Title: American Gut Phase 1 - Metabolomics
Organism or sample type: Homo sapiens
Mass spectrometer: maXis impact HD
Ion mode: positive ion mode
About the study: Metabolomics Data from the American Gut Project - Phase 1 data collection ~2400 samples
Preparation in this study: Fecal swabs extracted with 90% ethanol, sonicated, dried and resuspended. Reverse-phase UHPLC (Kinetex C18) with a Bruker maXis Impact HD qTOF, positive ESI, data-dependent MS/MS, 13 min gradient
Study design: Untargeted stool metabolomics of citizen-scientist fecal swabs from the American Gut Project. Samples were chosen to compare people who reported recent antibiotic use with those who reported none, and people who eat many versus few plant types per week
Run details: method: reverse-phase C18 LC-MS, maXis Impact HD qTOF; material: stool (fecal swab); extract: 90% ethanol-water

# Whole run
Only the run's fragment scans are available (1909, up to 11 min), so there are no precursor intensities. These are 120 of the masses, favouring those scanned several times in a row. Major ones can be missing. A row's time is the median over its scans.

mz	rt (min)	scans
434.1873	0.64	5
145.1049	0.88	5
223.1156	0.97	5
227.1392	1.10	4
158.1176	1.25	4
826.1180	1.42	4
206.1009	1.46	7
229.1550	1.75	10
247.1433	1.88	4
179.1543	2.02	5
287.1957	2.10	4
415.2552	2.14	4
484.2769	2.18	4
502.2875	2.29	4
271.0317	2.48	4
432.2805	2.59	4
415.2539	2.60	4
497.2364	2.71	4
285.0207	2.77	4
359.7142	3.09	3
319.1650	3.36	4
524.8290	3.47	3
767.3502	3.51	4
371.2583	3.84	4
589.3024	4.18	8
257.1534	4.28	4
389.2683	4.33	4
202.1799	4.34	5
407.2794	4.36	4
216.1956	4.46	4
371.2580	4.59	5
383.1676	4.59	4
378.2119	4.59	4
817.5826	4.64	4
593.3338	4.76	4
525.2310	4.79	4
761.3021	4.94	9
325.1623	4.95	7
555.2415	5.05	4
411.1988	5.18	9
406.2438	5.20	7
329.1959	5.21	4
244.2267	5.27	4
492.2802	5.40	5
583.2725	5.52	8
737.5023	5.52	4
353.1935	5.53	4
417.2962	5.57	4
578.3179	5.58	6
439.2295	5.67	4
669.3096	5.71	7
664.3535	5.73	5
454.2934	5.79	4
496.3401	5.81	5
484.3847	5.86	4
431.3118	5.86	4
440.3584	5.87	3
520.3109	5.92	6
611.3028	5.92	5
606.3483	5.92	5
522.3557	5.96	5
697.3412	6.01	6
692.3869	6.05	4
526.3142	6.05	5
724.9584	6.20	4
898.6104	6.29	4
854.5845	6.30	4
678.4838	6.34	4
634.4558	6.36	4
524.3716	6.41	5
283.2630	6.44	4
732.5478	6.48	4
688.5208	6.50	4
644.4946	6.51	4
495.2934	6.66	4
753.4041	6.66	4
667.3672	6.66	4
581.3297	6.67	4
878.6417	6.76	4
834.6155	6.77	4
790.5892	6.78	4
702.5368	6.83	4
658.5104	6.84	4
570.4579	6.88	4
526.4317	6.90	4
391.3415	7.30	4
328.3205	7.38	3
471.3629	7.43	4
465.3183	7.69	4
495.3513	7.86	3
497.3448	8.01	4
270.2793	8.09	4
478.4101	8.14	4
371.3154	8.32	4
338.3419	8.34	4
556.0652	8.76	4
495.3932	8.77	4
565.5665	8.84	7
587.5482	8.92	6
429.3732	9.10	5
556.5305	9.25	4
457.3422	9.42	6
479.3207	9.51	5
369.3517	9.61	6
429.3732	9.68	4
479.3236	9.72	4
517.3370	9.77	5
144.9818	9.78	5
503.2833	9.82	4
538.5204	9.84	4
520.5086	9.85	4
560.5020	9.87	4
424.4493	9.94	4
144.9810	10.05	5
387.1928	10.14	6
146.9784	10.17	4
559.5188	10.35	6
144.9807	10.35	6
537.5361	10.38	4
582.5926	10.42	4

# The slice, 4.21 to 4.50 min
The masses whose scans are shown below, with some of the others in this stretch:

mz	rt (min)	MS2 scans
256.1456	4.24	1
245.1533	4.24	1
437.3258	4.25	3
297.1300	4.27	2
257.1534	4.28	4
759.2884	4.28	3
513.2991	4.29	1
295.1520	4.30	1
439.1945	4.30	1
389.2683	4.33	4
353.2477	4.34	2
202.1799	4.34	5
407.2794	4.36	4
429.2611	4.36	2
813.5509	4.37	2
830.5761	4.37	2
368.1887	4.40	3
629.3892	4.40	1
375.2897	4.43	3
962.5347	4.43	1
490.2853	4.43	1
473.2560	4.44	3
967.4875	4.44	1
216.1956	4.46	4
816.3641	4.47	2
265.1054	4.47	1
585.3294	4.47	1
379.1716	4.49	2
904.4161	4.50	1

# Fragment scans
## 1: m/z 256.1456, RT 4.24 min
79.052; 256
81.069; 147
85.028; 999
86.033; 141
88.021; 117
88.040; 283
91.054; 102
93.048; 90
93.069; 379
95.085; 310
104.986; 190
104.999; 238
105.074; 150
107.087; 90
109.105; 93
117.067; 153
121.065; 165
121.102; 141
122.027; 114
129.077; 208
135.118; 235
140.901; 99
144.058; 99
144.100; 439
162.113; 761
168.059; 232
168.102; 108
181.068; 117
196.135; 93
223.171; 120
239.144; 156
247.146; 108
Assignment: Low-mass fragments fit 121.102 C9H13+, 121.065 C8H9O+, 91.054 C7H7+.

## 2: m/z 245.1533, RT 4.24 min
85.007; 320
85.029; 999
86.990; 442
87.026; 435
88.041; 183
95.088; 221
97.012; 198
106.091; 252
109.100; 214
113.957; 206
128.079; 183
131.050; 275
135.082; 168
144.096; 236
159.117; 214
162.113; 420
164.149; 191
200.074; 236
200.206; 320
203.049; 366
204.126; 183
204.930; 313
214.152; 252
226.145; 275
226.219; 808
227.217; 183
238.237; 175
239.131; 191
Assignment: Ion formula probably C16H21O2+. Some main peaks are unassigned, so the spectrum may be mixed.

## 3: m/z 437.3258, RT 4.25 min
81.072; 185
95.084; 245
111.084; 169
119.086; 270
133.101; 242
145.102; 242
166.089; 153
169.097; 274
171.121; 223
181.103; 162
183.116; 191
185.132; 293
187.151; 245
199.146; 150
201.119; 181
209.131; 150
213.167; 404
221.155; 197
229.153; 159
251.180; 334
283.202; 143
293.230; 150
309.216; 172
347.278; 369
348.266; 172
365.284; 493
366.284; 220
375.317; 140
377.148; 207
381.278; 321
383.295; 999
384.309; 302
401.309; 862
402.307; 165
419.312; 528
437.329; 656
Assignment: Neutral losses: 3 H2O to 383.295. Low-mass fragments fit 145.102 C11H13+, 133.101 C10H13+, 119.086 C9H11+.

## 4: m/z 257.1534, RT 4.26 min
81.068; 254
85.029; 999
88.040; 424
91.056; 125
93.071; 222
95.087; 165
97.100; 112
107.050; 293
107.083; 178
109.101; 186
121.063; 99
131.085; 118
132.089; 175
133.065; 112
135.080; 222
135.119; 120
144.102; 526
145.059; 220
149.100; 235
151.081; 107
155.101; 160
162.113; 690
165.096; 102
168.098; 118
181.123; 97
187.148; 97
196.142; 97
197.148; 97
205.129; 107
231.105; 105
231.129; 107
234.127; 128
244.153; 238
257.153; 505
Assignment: Tentatively Bisphenol C, Cc1cc(C(C)(C)c2ccc(O)c(C)c2)ccc1O (C17H20O2, [M+H]+). Some main peaks are unassigned, so the spectrum may be mixed.

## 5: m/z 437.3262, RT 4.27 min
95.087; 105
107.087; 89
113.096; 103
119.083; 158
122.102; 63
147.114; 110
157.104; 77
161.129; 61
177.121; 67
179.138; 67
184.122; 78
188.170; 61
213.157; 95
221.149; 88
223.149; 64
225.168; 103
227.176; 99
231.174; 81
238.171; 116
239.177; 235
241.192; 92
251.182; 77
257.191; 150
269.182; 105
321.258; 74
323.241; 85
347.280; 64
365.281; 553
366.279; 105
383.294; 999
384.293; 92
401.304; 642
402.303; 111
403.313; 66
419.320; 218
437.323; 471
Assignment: Ion C26H45O5+, likely [M+H]+ of C26H44O5; structure open.

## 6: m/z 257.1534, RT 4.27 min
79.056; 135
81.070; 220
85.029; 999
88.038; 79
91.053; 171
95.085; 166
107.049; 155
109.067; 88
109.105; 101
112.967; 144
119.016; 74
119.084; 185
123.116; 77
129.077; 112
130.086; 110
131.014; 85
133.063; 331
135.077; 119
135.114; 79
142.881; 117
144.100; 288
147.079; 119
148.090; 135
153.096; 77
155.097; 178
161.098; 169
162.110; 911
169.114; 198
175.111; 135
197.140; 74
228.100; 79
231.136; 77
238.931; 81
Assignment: Ion formula probably C17H21O2+. A better scan would help confirm this. Some main peaks are unassigned, so the spectrum may be mixed.

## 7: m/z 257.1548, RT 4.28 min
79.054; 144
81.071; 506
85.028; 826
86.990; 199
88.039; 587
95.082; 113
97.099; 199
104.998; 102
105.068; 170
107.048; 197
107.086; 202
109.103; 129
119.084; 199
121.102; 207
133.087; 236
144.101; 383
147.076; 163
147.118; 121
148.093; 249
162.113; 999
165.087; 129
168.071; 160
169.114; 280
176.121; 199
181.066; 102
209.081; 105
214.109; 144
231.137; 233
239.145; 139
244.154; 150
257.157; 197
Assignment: Ion formula probably C17H21O2+. A better scan would help confirm this. Some main peaks are unassigned, so the spectrum may be mixed.

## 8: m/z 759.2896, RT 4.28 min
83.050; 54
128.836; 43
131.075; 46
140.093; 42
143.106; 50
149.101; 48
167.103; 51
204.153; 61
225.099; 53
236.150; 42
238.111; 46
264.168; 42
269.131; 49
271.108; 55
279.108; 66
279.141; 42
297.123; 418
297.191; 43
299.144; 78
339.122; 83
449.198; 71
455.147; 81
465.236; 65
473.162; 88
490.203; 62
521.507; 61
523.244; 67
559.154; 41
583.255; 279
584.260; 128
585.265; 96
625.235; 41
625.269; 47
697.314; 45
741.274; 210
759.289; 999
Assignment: Neutral losses: C6H8O6 to 583.255. Low-mass fragments fit 143.106 C8H15O2+.

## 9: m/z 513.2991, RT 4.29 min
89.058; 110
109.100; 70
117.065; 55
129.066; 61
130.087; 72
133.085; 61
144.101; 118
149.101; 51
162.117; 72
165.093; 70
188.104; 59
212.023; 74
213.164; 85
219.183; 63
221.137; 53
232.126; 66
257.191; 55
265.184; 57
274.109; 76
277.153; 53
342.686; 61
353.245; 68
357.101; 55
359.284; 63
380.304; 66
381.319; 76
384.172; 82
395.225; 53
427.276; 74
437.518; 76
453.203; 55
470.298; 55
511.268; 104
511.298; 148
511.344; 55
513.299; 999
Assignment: Ion formula probably C34H41O4+. Another ion of the same compound would help confirm this.

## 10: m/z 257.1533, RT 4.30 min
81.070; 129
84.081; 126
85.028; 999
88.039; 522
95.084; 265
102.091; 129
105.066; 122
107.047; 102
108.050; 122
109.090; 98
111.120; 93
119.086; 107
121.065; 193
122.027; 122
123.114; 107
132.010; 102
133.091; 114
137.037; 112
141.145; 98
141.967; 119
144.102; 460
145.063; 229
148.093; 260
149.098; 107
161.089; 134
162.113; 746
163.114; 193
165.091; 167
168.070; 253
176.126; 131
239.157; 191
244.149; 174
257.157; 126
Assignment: Low-mass fragments fit 121.065 C8H9O+, 119.086 C9H11+, 85.028 C4H5O2+, 84.081 C5H10N+, 81.070 C6H9+.

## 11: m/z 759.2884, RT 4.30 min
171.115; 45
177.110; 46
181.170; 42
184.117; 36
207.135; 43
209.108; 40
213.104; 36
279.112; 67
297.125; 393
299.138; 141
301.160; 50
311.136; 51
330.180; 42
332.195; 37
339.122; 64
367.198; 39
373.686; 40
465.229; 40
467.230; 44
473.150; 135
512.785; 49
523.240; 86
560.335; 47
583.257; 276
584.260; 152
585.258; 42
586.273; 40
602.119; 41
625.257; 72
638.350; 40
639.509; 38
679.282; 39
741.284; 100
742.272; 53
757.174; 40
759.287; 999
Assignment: Ion C39H43N4O12+, likely [M+H]+ of C39H42N4O12; structure open. A better scan would help confirm this. Estimated probability 0.81.
Assigned peaks: 759.287: precursor; 625.257: C36H37N2O8+; 585.258: C34H37N2O7+; 584.260: C30H38N3O9+; 583.257: C38H35N2O4+; 465.229: C29H29N4O2+; 339.122: C20H19O5+; 330.180: C18H24N3O3+; 301.160: C10H25N2O8+; 299.138: C17H19N2O3+; 297.125: C20H15N3+•; 279.112: C17H15N2O2+; 181.170: C11H21N2+

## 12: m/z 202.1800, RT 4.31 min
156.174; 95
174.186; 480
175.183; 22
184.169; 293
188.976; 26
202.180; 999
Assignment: Ion C11H24NO2+, likely [M+H]+ of C11H23NO2; structure open. A better scan would help confirm this. Estimated probability 0.88.
Assigned peaks: 202.180: precursor; 184.169: C11H22NO+; 174.186: C10H24NO+; 156.174: C10H22N+

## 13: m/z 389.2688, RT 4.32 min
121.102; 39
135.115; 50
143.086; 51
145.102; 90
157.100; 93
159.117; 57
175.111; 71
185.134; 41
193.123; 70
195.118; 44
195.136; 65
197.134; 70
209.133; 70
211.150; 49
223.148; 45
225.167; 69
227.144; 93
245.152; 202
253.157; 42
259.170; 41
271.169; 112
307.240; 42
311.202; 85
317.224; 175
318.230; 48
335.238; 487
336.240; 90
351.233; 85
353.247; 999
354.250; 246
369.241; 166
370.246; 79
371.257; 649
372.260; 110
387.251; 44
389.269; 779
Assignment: Likely 7-Ketodeoxycholic acid, CC(CCC(=O)O)C1CCC2C3C(=O)CC4CC(O)CCC4(C)C3CC(O)C12C (C24H38O5, [M+H-H2O]+). Estimated probability 0.70. Likely class: Steroids and steroid derivatives.
Assigned peaks: 389.269: precursor; 371.257: C24H35O3+; 353.247: C24H33O2+; 335.238: C24H31O+; 311.202: C21H27O2+; 271.169: C18H23O2+; 259.170: C17H23O2+; 209.133: C16H17+; 193.123: C12H17O2+; 175.111: C12H15O+; 159.117: C12H15+; 145.102: C11H13+; 143.086: C11H11+
Chance of each structure: 7-Ketodeoxycholic acid, CC(CCC(=O)O)C1CCC2C3C(=O)CC4CC(O)CCC4(C)C3CC(O)C12C as [M+H-H2O]+: 0.70; CC(CCC(=O)O)C1CCC2C3=CCC4CC(O)CCC4(C)C3=CC(O)C21C as [M+H]+: 0.04; something else: 0.26

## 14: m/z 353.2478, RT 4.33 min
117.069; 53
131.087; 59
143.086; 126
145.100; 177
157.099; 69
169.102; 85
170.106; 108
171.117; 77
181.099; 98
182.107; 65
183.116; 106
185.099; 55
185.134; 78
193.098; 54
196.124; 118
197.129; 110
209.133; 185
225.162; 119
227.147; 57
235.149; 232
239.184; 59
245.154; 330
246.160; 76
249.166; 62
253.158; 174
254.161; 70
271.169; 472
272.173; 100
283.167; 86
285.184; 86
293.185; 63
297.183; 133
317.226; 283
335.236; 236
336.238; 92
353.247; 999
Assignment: The ion is C24H33O2+. May be an in-source fragment.

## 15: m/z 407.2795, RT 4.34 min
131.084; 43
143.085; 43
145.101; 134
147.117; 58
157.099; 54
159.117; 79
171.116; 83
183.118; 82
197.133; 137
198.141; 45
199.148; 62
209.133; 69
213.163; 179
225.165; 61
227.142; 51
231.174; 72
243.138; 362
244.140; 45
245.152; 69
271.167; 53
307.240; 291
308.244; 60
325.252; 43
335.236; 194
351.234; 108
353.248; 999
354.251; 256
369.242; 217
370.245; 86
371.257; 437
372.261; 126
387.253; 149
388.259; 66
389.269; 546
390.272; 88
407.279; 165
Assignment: Appears at about the same time as scan 13, and the two masses fit one molecule, C24H38O5, as [M+H-H2O]+ there and [M+H]+ here. Without that clue: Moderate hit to 3-alpha-7-beta-12-keto, CC(CCC(=O)O)C1CCC2C3C(O)CC4CC(O)CCC4(C)C3CC(=O)C12C; C24H38O5 as [M+H]+. The formula is firmer than the structure. Belongs to Lipids and lipid-like molecules > Steroids and steroid derivatives.
Assigned peaks: 407.279: precursor; 389.269: C24H37O4+; 371.257: C24H35O3+; 353.248: C24H33O2+; 335.236: C24H31O+; 325.252: C23H33O+; 231.174: C16H23O+; 213.163: C16H21+; 209.133: C16H17+; 199.148: C15H19+; 197.133: C15H17+; 171.116: C13H15+; 159.117: C12H15+; 147.117: C11H15+; 145.101: C11H13+; 143.085: C11H11+

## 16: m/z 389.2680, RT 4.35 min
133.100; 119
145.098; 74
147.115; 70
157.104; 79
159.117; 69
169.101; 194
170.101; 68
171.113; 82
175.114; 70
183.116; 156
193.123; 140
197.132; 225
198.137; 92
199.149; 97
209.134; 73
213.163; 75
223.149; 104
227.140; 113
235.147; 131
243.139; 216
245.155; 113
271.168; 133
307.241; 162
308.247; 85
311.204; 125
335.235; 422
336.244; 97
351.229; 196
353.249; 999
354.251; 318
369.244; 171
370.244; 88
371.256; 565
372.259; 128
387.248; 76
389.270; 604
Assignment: Tentatively 7-Ketodeoxycholic acid, CC(CCC(=O)O)C1CCC2C3C(=O)CC4CC(O)CCC4(C)C3CC(O)C12C (C24H38O5, [M+H-H2O]+). Estimated probability 0.69. Likely class: Steroids and steroid derivatives.
Assigned peaks: 389.270: precursor; 371.256: C24H35O3+; 353.249: C24H33O2+; 307.241: C23H31+; 271.168: C18H23O2+; 243.139: C16H19O2+; 213.163: C16H21+; 199.149: C15H19+; 197.132: C15H17+; 193.123: C12H17O2+; 183.116: C14H15+; 169.101: C13H13+; 159.117: C12H15+
Chance of each structure: 7-Ketodeoxycholic acid, CC(CCC(=O)O)C1CCC2C3C(=O)CC4CC(O)CCC4(C)C3CC(O)C12C as [M+H-H2O]+: 0.69; CC(CCC(=O)O)C1CCC2C3=CCC4CC(O)CCC4(C)C3=CC(O)C21C as [M+H]+: 0.04; something else: 0.27

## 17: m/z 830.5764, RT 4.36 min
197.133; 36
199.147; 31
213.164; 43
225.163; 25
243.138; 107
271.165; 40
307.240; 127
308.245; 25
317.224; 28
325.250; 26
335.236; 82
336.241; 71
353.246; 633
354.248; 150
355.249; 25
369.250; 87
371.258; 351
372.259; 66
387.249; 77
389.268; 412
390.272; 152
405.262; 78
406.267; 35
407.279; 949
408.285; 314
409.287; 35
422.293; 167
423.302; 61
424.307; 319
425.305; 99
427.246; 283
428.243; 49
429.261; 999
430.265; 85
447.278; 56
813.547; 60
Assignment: Elutes with scan 13, and together they fit one molecule, C24H38O5, as [M+H-H2O]+ there and [2M+NH4]+ here. The ion is then C48H80NO10+.
Assigned peaks: 428.243: C25H34NO5+; 427.246: C26H35O5+; 425.305: C28H41O3+; 424.307: C24H42NO5+; 407.279: C24H39O5+; 405.262: C24H37O5+; 389.268: C24H37O4+; 371.258: C24H35O3+; 353.246: C24H33O2+; 335.236: C24H31O+; 243.138: C16H19O2+; 213.164: C16H21+

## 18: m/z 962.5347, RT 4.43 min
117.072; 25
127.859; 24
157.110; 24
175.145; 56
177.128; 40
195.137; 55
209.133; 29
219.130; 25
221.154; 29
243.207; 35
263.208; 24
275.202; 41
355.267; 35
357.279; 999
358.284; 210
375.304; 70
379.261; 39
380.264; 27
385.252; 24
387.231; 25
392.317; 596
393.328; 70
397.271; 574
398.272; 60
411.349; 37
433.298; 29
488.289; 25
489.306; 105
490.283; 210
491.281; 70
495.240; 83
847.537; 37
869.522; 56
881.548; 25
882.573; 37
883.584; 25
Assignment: Ion formula probably C48H84NO14S2+. Another ion of the same compound would help confirm this. Estimated probability 0.82.
Assigned peaks: 392.317: C24H42NO3+; 375.304: C28H39+; 357.279: C24H37O2+; 195.137: C12H19O2+

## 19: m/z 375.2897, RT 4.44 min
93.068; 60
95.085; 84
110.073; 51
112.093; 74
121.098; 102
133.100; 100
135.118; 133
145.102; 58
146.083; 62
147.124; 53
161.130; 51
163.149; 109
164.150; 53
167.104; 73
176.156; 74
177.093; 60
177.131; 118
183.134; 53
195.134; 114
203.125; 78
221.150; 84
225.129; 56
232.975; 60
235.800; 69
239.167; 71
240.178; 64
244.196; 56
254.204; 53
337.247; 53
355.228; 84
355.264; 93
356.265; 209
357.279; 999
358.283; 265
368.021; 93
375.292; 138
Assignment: The ion is C24H39O3+. Estimated probability 1.00. Likely class: Steroids and steroid derivatives.
Assigned peaks: 375.292: precursor; 357.279: C24H37O2+; 163.149: C12H19+; 145.102: C11H13+; 95.085: C7H11+

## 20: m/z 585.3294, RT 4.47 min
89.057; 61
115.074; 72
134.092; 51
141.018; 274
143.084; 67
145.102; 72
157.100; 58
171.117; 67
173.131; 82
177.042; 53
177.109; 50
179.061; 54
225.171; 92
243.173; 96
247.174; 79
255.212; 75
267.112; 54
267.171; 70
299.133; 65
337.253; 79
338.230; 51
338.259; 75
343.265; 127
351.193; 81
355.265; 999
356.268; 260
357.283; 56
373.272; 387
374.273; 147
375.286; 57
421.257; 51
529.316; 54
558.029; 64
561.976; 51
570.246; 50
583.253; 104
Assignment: Low-mass fragments fit 171.117 C13H15+, 141.018 C6H5O4+.

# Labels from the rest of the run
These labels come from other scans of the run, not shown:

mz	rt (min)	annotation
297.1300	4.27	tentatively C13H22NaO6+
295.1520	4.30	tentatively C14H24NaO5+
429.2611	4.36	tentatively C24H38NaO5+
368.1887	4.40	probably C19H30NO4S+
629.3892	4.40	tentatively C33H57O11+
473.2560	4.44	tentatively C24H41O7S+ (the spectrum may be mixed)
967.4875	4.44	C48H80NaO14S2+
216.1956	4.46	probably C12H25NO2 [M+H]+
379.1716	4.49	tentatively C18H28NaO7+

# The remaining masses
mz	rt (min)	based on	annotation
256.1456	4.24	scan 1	not assigned
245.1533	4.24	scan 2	tentatively C16H21O2+ (the spectrum may be mixed)
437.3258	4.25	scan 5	probably C26H44O5 [M+H]+
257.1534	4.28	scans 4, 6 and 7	tentatively Bisphenol C, C17H20O2 [M+H]+ (the spectrum may be mixed), usually a lab contaminant
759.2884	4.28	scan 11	probably C39H42N4O12 [M+H]+
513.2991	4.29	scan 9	tentatively C34H41O4+
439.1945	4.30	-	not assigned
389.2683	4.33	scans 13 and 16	likely 7-Ketodeoxycholic acid, C24H38O5 [M+H-H2O]+
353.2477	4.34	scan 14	probably C24H33O2+
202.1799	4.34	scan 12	probably C11H23NO2 [M+H]+
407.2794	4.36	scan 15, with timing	tentatively 3-alpha-7-beta-12-keto or an isomer, C24H38O5 [M+H]+, though it may just be [M+H]+ of the molecule that gives 389.2683 (likely 7-Ketodeoxycholic acid)
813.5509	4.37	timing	probably [2M+H]+ of the molecule that gives 389.2683 (likely 7-Ketodeoxycholic acid)
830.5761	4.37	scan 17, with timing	probably [2M+NH4]+ of the molecule that gives 389.2683 (likely 7-Ketodeoxycholic acid)
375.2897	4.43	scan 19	C24H39O3+
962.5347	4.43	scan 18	tentatively C48H84NO14S2+
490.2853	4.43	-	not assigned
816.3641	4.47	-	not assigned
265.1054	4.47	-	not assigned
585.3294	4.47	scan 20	not assigned
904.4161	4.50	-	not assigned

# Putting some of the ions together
- At 4.33 min, 3 masses probably come from one molecule, likely 7-Ketodeoxycholic acid (C24H38O5): 389.2683 [M+H-H2O]+, 813.5509 [2M+H]+ and 830.5761 [2M+NH4]+.